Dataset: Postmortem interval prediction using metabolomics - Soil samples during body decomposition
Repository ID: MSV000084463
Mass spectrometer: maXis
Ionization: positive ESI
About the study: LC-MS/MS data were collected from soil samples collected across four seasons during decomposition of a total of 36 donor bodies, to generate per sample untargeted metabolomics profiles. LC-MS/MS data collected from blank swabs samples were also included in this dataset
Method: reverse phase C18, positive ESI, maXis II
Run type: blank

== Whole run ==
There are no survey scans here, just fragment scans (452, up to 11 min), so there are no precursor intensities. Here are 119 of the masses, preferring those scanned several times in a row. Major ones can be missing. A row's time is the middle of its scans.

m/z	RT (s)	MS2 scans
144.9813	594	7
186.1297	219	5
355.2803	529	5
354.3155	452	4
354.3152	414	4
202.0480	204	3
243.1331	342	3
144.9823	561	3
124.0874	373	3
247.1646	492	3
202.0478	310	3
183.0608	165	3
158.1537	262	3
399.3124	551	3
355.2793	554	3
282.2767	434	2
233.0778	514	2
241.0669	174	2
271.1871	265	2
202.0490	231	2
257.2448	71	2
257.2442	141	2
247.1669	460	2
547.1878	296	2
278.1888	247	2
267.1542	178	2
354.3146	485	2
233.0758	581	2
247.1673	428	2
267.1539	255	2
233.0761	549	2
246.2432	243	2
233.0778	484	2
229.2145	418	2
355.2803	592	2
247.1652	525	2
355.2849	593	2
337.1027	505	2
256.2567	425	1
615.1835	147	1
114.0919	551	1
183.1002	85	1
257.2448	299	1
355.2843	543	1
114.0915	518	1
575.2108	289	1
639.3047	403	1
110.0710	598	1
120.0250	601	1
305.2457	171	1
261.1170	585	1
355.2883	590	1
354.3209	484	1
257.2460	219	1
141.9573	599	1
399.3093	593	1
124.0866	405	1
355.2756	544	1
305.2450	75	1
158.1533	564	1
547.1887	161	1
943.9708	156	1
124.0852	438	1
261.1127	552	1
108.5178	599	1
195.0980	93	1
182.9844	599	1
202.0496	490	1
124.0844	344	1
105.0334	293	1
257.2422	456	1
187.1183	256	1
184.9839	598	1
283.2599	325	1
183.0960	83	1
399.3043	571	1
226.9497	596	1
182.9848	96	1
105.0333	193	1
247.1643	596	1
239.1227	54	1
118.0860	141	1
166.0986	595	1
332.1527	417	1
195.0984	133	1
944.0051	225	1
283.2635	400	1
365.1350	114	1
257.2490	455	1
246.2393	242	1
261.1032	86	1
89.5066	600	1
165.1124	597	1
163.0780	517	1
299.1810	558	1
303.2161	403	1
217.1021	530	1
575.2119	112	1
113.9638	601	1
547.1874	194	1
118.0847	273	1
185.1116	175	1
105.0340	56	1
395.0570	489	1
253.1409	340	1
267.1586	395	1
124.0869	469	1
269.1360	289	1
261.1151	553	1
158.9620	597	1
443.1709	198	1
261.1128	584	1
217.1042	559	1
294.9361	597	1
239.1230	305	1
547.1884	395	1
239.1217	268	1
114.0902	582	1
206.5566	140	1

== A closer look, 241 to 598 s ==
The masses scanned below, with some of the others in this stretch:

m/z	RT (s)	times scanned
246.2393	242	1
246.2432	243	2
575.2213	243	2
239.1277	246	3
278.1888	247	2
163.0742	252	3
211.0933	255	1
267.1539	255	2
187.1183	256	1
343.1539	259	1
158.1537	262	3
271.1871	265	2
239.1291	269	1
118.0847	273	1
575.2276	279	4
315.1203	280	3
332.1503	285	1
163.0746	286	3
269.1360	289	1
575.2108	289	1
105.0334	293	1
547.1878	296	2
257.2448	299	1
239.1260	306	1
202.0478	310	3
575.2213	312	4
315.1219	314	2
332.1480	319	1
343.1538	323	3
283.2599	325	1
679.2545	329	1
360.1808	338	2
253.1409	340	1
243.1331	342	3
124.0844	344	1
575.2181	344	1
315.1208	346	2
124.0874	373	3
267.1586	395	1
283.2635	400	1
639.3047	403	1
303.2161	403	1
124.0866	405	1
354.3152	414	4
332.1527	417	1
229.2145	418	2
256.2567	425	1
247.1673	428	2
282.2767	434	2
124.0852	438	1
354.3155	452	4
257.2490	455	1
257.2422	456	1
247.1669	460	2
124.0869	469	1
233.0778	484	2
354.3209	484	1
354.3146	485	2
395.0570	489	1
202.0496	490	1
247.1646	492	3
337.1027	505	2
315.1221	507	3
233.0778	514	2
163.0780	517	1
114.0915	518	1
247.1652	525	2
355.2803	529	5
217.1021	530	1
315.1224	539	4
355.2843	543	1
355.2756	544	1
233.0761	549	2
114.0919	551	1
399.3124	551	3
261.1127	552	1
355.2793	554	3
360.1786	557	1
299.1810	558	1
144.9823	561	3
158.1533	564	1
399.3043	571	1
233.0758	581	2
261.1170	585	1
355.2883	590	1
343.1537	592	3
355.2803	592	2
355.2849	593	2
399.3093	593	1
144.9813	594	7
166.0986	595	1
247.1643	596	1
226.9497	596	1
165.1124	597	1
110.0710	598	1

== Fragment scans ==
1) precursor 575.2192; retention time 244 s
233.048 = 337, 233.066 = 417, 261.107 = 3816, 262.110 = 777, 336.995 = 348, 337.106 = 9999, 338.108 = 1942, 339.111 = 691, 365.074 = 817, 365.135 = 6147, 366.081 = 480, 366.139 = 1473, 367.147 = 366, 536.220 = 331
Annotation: Ion formula probably C31H36NaO9+.
Peak formulas, by exact mass:
- 233.066 C9H13O7+
- 261.107 C13H18NaO4+

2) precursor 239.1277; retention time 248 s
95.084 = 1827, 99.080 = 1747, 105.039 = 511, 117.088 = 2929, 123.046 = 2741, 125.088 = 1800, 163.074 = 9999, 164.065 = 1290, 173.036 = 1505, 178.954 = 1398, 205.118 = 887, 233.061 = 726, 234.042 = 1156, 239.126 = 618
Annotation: Ion C13H19O4+, likely [M+H]+ of C13H18O4; structure open. Class: Benzene and substituted derivatives. A better scan would help confirm this.
Peak formulas, by exact mass:
- 95.084 C7H11+
- 99.080 C6H11O+
- 123.046 C7H7O2+
- 163.074 C10H11O2+
- 239.126 C13H19O4+ (precursor)

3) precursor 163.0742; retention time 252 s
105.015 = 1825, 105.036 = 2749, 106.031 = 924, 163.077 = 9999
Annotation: The ion is C10H11O2+. A better scan would help confirm this.

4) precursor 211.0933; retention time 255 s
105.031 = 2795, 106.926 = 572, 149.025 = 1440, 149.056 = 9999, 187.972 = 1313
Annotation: Ion formula probably C9H16NaO4+.
Peak formulas, by exact mass:
- 105.031 C5H6NaO+
- 149.056 C7H10NaO2+

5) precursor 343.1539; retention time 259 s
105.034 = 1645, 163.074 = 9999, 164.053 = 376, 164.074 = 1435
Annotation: Tentatively Di(propylene glycol) dibenzoate, CC(COCC(C)OC(=O)c1ccccc1)OC(=O)c1ccccc1 or a related isomer (C20H22O5, [M+H]+). A better scan would help confirm this.
Peak formulas, by exact mass:
- 105.034 C7H5O+
- 163.074 C10H11O2+
Possible structures for C20H22O5 [M+H]+ (probability):
- Di(propylene glycol) dibenzoate, CC(COCC(C)OC(=O)c1ccccc1)OC(=O)c1ccccc1 42%
- 3-(3-benzoyloxypropoxy)propyl benzoate, O=C(OCCCOCCCOC(=O)c1ccccc1)c1ccccc1 8%
- 2-(2-benzoyloxypropoxy)propyl benzoate, CC(COC(=O)c1ccccc1)OCC(C)OC(=O)c1ccccc1 6%
- none of these 44%

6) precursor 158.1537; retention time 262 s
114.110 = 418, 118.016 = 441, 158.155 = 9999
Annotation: Ion formula probably C9H20NO+. A better scan would help confirm this.

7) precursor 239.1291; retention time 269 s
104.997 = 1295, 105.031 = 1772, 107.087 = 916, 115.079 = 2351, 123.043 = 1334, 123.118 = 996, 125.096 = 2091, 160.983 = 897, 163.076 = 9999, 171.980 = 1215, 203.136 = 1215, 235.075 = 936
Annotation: Ion C13H19O4+, likely [M+H]+ of C13H18O4; structure open. Class: Benzene and substituted derivatives. A better scan would help confirm this.
Peak formulas, by exact mass:
- 107.087 C8H11+
- 123.043 C7H7O2+
- 123.118 C9H15+
- 125.096 C8H13O+
- 163.076 C10H11O2+
Possible structures for C13H18O4 [M+H]+ (probability):
- 1-(2-hydroxypropoxy)propan-2-yl benzoate, CC(O)COCC(C)OC(=O)c1ccccc1 29%
- 3-(3-hydroxypropoxy)propyl benzoate, O=C(OCCCOCCCO)c1ccccc1 10%
- 2-(2-hydroxypropoxy)propyl benzoate, CC(O)COC(C)COC(=O)c1ccccc1 5%
- 1-(1-hydroxypropan-2-yloxy)propan-2-yl benzoate, CC(CO)OCC(C)OC(=O)c1ccccc1 5%
- 2-(1-hydroxypropan-2-yloxy)propyl benzoate, CC(CO)OC(C)COC(=O)c1ccccc1 3%
- none of these 48%

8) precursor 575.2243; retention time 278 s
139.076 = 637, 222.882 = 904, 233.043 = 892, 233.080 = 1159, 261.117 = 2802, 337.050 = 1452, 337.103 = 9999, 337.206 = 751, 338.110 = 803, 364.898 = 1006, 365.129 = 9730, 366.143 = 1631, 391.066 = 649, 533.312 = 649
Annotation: Ion C31H36NaO9+, likely [M+Na]+ of C31H36O9; structure open. A better scan would help confirm this.
Peak formulas, by exact mass:
- 139.076 C8H11O2+
- 337.050 C13H14NaO9+
- 337.103 C18H18NaO5+

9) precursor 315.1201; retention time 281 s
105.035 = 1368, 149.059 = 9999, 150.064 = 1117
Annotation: [M+H]+ of C18H18O5, probably Diethylene glycol dibenzoate, O=C(OCCOCCOC(=O)c1ccccc1)c1ccccc1. A better scan would help confirm this.
Peak formulas, by exact mass:
- 105.035 C7H5O+ benzoyl
- 149.059 C9H9O2+ (piece *CCOC(=O)c1ccccc1)
Possible structures for C18H18O5 [M+H]+ (probability):
- Diethylene glycol dibenzoate, O=C(OCCOCCOC(=O)c1ccccc1)c1ccccc1 83%
- none of these 17%

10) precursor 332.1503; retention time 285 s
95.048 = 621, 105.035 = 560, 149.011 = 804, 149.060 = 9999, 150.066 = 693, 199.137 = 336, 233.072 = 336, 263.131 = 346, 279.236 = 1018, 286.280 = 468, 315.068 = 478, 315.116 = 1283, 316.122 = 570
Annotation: Ion C18H22NO5+, likely [M+NH4]+ of C18H18O5; structure open.
Peak formulas, by exact mass:
- 95.048 C6H7O+
- 105.035 C7H5O+
- 149.060 C9H9O2+
Possible structures for C18H18O5 [M+NH4]+ (probability):
- Diethylene glycol dibenzoate, O=C(OCCOCCOC(=O)c1ccccc1)c1ccccc1 38%
- none of these 62%

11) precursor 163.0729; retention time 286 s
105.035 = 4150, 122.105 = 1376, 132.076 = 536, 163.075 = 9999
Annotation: The ion is C10H11O2+. A better scan would help confirm this.

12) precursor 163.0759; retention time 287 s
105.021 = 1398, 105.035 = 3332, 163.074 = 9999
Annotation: Ion C10H11O2+, likely [M+H]+ of C10H10O2; structure open. A better scan would help confirm this.
Peak formulas, by exact mass:
- 105.035 C7H5O+
- 163.074 C10H11O2+ (precursor)
Possible structures for C10H10O2 [M+H]+ (probability):
- Benzoylacetone, CC(=O)CC(=O)c1ccccc1 43%
- Allyl benzoate, C=CCOC(=O)c1ccccc1 14%
- none of these 43%

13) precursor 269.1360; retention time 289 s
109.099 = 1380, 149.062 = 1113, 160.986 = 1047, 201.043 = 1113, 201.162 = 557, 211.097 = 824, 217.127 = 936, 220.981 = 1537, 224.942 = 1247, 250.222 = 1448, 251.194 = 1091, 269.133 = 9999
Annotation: The ion is C12H22NaO5+. Another ion of the same compound would help confirm this.

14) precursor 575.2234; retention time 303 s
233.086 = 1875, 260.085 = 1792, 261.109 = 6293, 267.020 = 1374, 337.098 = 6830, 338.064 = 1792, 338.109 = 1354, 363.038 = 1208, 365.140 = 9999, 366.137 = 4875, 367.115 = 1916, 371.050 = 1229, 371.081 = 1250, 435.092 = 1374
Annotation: Ion C31H36NaO9+, likely [M+Na]+ of C31H36O9; structure open. A better scan would help confirm this.
Peak formulas, by exact mass:
- 371.050 C20H12NaO6+

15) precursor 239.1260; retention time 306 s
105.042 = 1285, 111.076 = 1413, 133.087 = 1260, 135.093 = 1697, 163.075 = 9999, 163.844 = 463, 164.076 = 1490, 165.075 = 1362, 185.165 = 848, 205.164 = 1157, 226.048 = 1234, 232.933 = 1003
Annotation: Ion C13H19O4+, likely [M+H]+ of C13H18O4; structure open. Class: Benzene and substituted derivatives. A better scan would help confirm this.
Peak formulas, by exact mass:
- 133.087 C6H13O3+
- 163.075 C10H11O2+

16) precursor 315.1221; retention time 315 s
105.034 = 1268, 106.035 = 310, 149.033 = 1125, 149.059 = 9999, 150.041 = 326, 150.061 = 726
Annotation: [M+H]+ of C18H18O5, probably Diethylene glycol dibenzoate, O=C(OCCOCCOC(=O)c1ccccc1)c1ccccc1. A better scan would help confirm this.
Peak formulas, by exact mass:
- 105.034 C7H5O+ benzoyl
- 149.059 C9H9O2+ (piece *CCOC(=O)c1ccccc1)
Possible structures for C18H18O5 [M+H]+ (probability):
- Diethylene glycol dibenzoate, O=C(OCCOCCOC(=O)c1ccccc1)c1ccccc1 87%
- none of these 13%

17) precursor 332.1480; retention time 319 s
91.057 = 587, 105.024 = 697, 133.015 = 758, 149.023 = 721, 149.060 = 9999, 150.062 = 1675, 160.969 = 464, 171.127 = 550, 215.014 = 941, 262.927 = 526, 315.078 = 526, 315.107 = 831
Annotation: Ion formula probably C18H22NO5+.
Peak formulas, by exact mass:
- 149.023 C8H5O3+
- 149.060 C9H9O2+

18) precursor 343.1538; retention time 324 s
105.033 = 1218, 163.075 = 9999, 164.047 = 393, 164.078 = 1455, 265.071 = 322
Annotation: [M+H]+ of C20H22O5, probably Di(propylene glycol) dibenzoate, CC(COCC(C)OC(=O)c1ccccc1)OC(=O)c1ccccc1. A better scan would help confirm this.
Peak formulas, by exact mass:
- 105.033 C7H5O+ benzoyl
- 163.075 C10H11O2+ (piece *CC(C)OC(=O)c1ccccc1)
Possible structures for C20H22O5 [M+H]+ (probability):
- Di(propylene glycol) dibenzoate, CC(COCC(C)OC(=O)c1ccccc1)OC(=O)c1ccccc1 77%
- 2-(2-benzoyloxypropoxy)propyl benzoate, CC(COC(=O)c1ccccc1)OCC(C)OC(=O)c1ccccc1 3%
- none of these 20%

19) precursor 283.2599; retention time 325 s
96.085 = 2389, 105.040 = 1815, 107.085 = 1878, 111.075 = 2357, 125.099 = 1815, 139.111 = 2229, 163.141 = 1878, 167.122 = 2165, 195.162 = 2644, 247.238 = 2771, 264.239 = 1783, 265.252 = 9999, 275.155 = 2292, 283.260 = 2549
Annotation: Ion formula probably C18H35O2+. Some main peaks are unassigned, so the spectrum may be mixed.

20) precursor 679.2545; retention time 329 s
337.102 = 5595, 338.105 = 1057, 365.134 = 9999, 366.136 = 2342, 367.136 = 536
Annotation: Candidate ion formulas, none certain: C33H43O15+ 0.34; C28H43N2O17+ 0.08.

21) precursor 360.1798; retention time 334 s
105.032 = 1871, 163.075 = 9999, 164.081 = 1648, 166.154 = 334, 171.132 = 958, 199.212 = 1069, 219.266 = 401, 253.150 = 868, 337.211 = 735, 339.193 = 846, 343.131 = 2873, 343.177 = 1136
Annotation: Tentatively Di(propylene glycol) dibenzoate, CC(COCC(C)OC(=O)c1ccccc1)OC(=O)c1ccccc1 or a related isomer (C20H22O5, [M+NH4]+). A better scan would help confirm this.
Peak formulas, by exact mass:
- 105.032 C7H5O+
- 163.075 C10H11O2+
Possible structures for C20H22O5 [M+NH4]+ (probability):
- Di(propylene glycol) dibenzoate, CC(COCC(C)OC(=O)c1ccccc1)OC(=O)c1ccccc1 26%
- 2-(2-benzoyloxypropoxy)propyl benzoate, CC(COC(=O)c1ccccc1)OCC(C)OC(=O)c1ccccc1 9%
- 2-(1-benzoyloxypropan-2-yloxy)propyl benzoate, CC(COC(=O)c1ccccc1)OC(C)COC(=O)c1ccccc1 8%
- 3-(3-benzoyloxypropoxy)propyl benzoate, O=C(OCCCOCCCOC(=O)c1ccccc1)c1ccccc1 6%
- none of these 51%

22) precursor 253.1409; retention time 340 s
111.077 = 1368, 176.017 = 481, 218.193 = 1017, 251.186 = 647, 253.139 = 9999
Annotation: The ion is C12H22NaO4+. Another ion of the same compound would help confirm this.

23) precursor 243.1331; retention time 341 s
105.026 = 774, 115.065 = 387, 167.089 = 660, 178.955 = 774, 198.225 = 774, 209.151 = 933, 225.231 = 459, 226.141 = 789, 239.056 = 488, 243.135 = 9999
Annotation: Ion formula probably C14H20NaO2+. Another ion of the same compound would help confirm this.

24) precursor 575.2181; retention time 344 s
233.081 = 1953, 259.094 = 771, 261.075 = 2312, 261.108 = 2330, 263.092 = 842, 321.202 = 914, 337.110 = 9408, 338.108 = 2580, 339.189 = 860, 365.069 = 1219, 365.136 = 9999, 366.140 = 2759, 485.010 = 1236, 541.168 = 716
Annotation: Ion C31H36NaO9+, likely [M+Na]+ of C31H36O9; structure open.
Peak formulas, by exact mass:
- 261.108 C13H18NaO4+
- 263.092 C14H15O5+
- 337.110 C20H17O5+
- 339.189 C20H28NaO3+
- 365.069 C20H13O7+

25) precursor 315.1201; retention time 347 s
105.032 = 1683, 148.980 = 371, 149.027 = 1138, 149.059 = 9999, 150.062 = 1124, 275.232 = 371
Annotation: [M+H]+ of C18H18O5, probably Diethylene glycol dibenzoate, O=C(OCCOCCOC(=O)c1ccccc1)c1ccccc1. A better scan would help confirm this.
Peak formulas, by exact mass:
- 105.032 C7H5O+ benzoyl
- 149.059 C9H9O2+ (piece *CCOC(=O)c1ccccc1)
Possible structures for C18H18O5 [M+H]+ (probability):
- Diethylene glycol dibenzoate, O=C(OCCOCCOC(=O)c1ccccc1)c1ccccc1 86%
- none of these 14%

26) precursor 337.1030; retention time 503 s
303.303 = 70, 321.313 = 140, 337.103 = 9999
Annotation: The ion is C18H18NaO5+. Another ion of the same compound would help confirm this.

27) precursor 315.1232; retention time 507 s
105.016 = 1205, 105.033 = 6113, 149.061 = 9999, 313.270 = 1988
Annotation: [M+H]+ of C18H18O5, probably Diethylene glycol dibenzoate, O=C(OCCOCCOC(=O)c1ccccc1)c1ccccc1. Class: Benzene and substituted derivatives.
Peak formulas, by exact mass:
- 105.033 C7H5O+ benzoyl
- 149.061 C9H9O2+ (piece *CCOC(=O)c1ccccc1)
Possible structures for C18H18O5 [M+H]+ (probability):
- Diethylene glycol dibenzoate, O=C(OCCOCCOC(=O)c1ccccc1)c1ccccc1 81%
- none of these 19%

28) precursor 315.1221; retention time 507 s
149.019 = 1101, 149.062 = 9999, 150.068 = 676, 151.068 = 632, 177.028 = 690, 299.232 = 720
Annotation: Ion formula probably C18H19O5+. A better scan would help confirm this. Some main peaks are unassigned, so the spectrum may be mixed.

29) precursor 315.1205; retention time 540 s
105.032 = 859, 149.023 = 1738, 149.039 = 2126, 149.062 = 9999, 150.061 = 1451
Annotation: Tentatively Diethylene glycol dibenzoate, O=C(OCCOCCOC(=O)c1ccccc1)c1ccccc1 (C18H18O5, [M+H]+). Some main peaks are unassigned, so the spectrum may be mixed.

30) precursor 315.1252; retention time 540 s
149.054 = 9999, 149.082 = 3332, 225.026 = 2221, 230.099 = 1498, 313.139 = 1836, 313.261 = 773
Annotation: Ion formula probably C18H19O5+. A better scan would help confirm this. Some main peaks are unassigned, so the spectrum may be mixed.

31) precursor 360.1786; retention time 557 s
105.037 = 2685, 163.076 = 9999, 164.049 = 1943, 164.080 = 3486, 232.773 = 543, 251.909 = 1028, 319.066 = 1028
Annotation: Tentatively Di(propylene glycol) dibenzoate, CC(COCC(C)OC(=O)c1ccccc1)OC(=O)c1ccccc1 (C20H22O5, [M+NH4]+). Class: Benzene and substituted derivatives. A better scan would help confirm this.
Peak formulas, by exact mass:
- 163.076 C10H11O2+
Possible structures for C20H22O5 [M+NH4]+ (probability):
- Di(propylene glycol) dibenzoate, CC(COCC(C)OC(=O)c1ccccc1)OC(=O)c1ccccc1 56%
- 2-(2-benzoyloxypropoxy)propyl benzoate, CC(COC(=O)c1ccccc1)OCC(C)OC(=O)c1ccccc1 10%
- 2-(1-benzoyloxypropan-2-yloxy)propyl benzoate, CC(COC(=O)c1ccccc1)OC(C)COC(=O)c1ccccc1 5%
- 3-(3-benzoyloxypropoxy)propyl benzoate, O=C(OCCCOCCCOC(=O)c1ccccc1)c1ccccc1 4%
- none of these 25%

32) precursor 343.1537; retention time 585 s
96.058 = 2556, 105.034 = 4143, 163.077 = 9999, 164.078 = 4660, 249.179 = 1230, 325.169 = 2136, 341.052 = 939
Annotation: Tentatively Di(propylene glycol) dibenzoate, CC(COCC(C)OC(=O)c1ccccc1)OC(=O)c1ccccc1 (C20H22O5, [M+H]+).
Peak formulas, by exact mass:
- 105.034 C7H5O+
- 163.077 C10H11O2+
Possible structures for C20H22O5 [M+H]+ (probability):
- Di(propylene glycol) dibenzoate, CC(COCC(C)OC(=O)c1ccccc1)OC(=O)c1ccccc1 59%
- 2-(2-benzoyloxypropoxy)propyl benzoate, CC(COC(=O)c1ccccc1)OCC(C)OC(=O)c1ccccc1 11%
- 3-(3-benzoyloxypropoxy)propyl benzoate, O=C(OCCCOCCCOC(=O)c1ccccc1)c1ccccc1 10%
- 2-(1-benzoyloxypropan-2-yloxy)propyl benzoate, CC(COC(=O)c1ccccc1)OC(C)COC(=O)c1ccccc1 9%
- none of these 11%

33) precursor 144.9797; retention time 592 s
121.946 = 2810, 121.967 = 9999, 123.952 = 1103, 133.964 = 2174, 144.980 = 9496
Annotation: Ion formula probably C2H7ClO3P+. A better scan would help confirm this. Some main peaks are unassigned, so the spectrum may be mixed.

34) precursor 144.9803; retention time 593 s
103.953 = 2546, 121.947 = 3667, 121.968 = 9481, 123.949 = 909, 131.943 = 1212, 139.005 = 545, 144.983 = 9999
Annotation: Ion C2H7ClO3P+, likely [M+H]+ of C2H6ClO3P; structure open. Some main peaks are unassigned, so the spectrum may be mixed.

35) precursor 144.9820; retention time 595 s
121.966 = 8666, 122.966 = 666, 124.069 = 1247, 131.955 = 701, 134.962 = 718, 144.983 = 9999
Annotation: Ion formula probably C5H2N2NaS+. A better scan would help confirm this.

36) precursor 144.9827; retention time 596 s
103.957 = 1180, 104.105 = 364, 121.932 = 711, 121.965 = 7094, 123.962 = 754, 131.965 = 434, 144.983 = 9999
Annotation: Ion formula probably C5H2N2NaS+. A better scan would help confirm this.

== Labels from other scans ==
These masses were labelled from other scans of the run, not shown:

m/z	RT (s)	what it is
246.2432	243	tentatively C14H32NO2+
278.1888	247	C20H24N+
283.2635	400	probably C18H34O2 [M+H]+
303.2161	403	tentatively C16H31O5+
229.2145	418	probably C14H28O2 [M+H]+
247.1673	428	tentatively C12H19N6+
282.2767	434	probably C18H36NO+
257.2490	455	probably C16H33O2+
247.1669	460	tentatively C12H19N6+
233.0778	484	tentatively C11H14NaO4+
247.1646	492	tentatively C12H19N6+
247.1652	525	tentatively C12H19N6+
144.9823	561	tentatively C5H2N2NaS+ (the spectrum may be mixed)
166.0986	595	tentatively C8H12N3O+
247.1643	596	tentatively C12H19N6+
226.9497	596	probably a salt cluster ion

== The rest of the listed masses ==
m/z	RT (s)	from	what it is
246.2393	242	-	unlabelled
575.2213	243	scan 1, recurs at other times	tentatively C31H36NaO9+ (perhaps background, or a peak's tail)
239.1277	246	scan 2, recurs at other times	probably C13H18O4 [M+H]+ (perhaps background, or a peak's tail)
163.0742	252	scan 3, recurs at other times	probably C10H11O2+ (perhaps background, or a peak's tail)
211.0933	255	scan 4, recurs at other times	tentatively C9H16NaO4+ (perhaps background, or a peak's tail)
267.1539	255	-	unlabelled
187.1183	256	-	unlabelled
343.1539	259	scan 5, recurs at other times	tentatively Di(propylene glycol) dibenzoate or an isomer, C20H22O5 [M+H]+, usually a lab contaminant (perhaps background, or a peak's tail)
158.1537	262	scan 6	tentatively C9H20NO+
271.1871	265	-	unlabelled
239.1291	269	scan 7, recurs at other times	probably C13H18O4 [M+H]+ (perhaps background, or a peak's tail)
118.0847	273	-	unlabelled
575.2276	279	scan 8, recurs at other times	probably C31H36O9 [M+Na]+ (perhaps background, or a peak's tail)
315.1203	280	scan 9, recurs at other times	likely Diethylene glycol dibenzoate, C18H18O5 [M+H]+, usually a lab contaminant (perhaps background, or a peak's tail)
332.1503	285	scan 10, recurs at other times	probably C18H18O5 [M+NH4]+ (perhaps background, or a peak's tail)
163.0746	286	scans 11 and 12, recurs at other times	probably C10H10O2 [M+H]+ (perhaps background, or a peak's tail)
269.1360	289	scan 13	probably C12H22NaO5+
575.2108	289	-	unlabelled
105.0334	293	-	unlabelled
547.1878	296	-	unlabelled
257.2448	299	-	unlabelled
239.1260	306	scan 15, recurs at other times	probably C13H18O4 [M+H]+ (perhaps background, or a peak's tail)
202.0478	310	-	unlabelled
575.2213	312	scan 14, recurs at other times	probably C31H36O9 [M+Na]+ (perhaps background, or a peak's tail)
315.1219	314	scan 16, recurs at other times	likely Diethylene glycol dibenzoate, C18H18O5 [M+H]+, usually a lab contaminant (perhaps background, or a peak's tail)
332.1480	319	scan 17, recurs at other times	tentatively C18H22NO5+ (perhaps background, or a peak's tail)
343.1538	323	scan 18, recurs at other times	likely Di(propylene glycol) dibenzoate, C20H22O5 [M+H]+, usually a lab contaminant (perhaps background, or a peak's tail)
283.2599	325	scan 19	tentatively C18H35O2+ (the spectrum may be mixed)
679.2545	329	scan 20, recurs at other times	unlabelled (perhaps background, or a peak's tail)
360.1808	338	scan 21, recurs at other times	tentatively Di(propylene glycol) dibenzoate or an isomer, C20H22O5 [M+NH4]+, usually a lab contaminant (perhaps background, or a peak's tail)
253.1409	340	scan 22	probably C12H22NaO4+
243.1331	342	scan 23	tentatively C14H20NaO2+
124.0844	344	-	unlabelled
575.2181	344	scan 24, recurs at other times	probably C31H36O9 [M+Na]+ (perhaps background, or a peak's tail)
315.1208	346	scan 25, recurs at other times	likely Diethylene glycol dibenzoate, C18H18O5 [M+H]+, usually a lab contaminant (perhaps background, or a peak's tail)
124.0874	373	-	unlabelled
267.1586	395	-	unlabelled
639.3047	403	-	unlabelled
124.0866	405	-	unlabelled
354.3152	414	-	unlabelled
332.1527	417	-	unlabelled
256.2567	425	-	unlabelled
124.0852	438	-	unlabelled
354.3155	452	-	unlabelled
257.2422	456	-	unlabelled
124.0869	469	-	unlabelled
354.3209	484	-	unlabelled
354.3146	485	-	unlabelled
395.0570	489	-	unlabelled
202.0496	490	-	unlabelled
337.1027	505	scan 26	probably C18H18NaO5+
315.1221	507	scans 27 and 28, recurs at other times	likely Diethylene glycol dibenzoate, C18H18O5 [M+H]+, usually a lab contaminant (perhaps background, or a peak's tail)
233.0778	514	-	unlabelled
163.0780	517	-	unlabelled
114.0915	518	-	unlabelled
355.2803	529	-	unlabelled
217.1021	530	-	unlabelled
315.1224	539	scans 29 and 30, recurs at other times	tentatively Diethylene glycol dibenzoate, C18H18O5 [M+H]+ (the spectrum may be mixed), usually a lab contaminant (perhaps background, or a peak's tail)
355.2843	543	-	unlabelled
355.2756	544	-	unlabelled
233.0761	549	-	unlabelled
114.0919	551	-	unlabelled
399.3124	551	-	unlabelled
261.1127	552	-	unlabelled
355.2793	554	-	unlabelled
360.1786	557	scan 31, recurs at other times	tentatively Di(propylene glycol) dibenzoate, C20H22O5 [M+NH4]+, usually a lab contaminant (perhaps background, or a peak's tail)
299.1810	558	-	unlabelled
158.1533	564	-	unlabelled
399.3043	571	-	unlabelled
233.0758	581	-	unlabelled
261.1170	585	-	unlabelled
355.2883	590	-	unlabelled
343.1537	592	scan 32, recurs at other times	tentatively Di(propylene glycol) dibenzoate, C20H22O5 [M+H]+, usually a lab contaminant (perhaps background, or a peak's tail)
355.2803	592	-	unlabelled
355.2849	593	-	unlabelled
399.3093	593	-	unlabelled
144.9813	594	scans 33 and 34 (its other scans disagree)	probably C2H6ClO3P [M+H]+ (the spectrum may be mixed)
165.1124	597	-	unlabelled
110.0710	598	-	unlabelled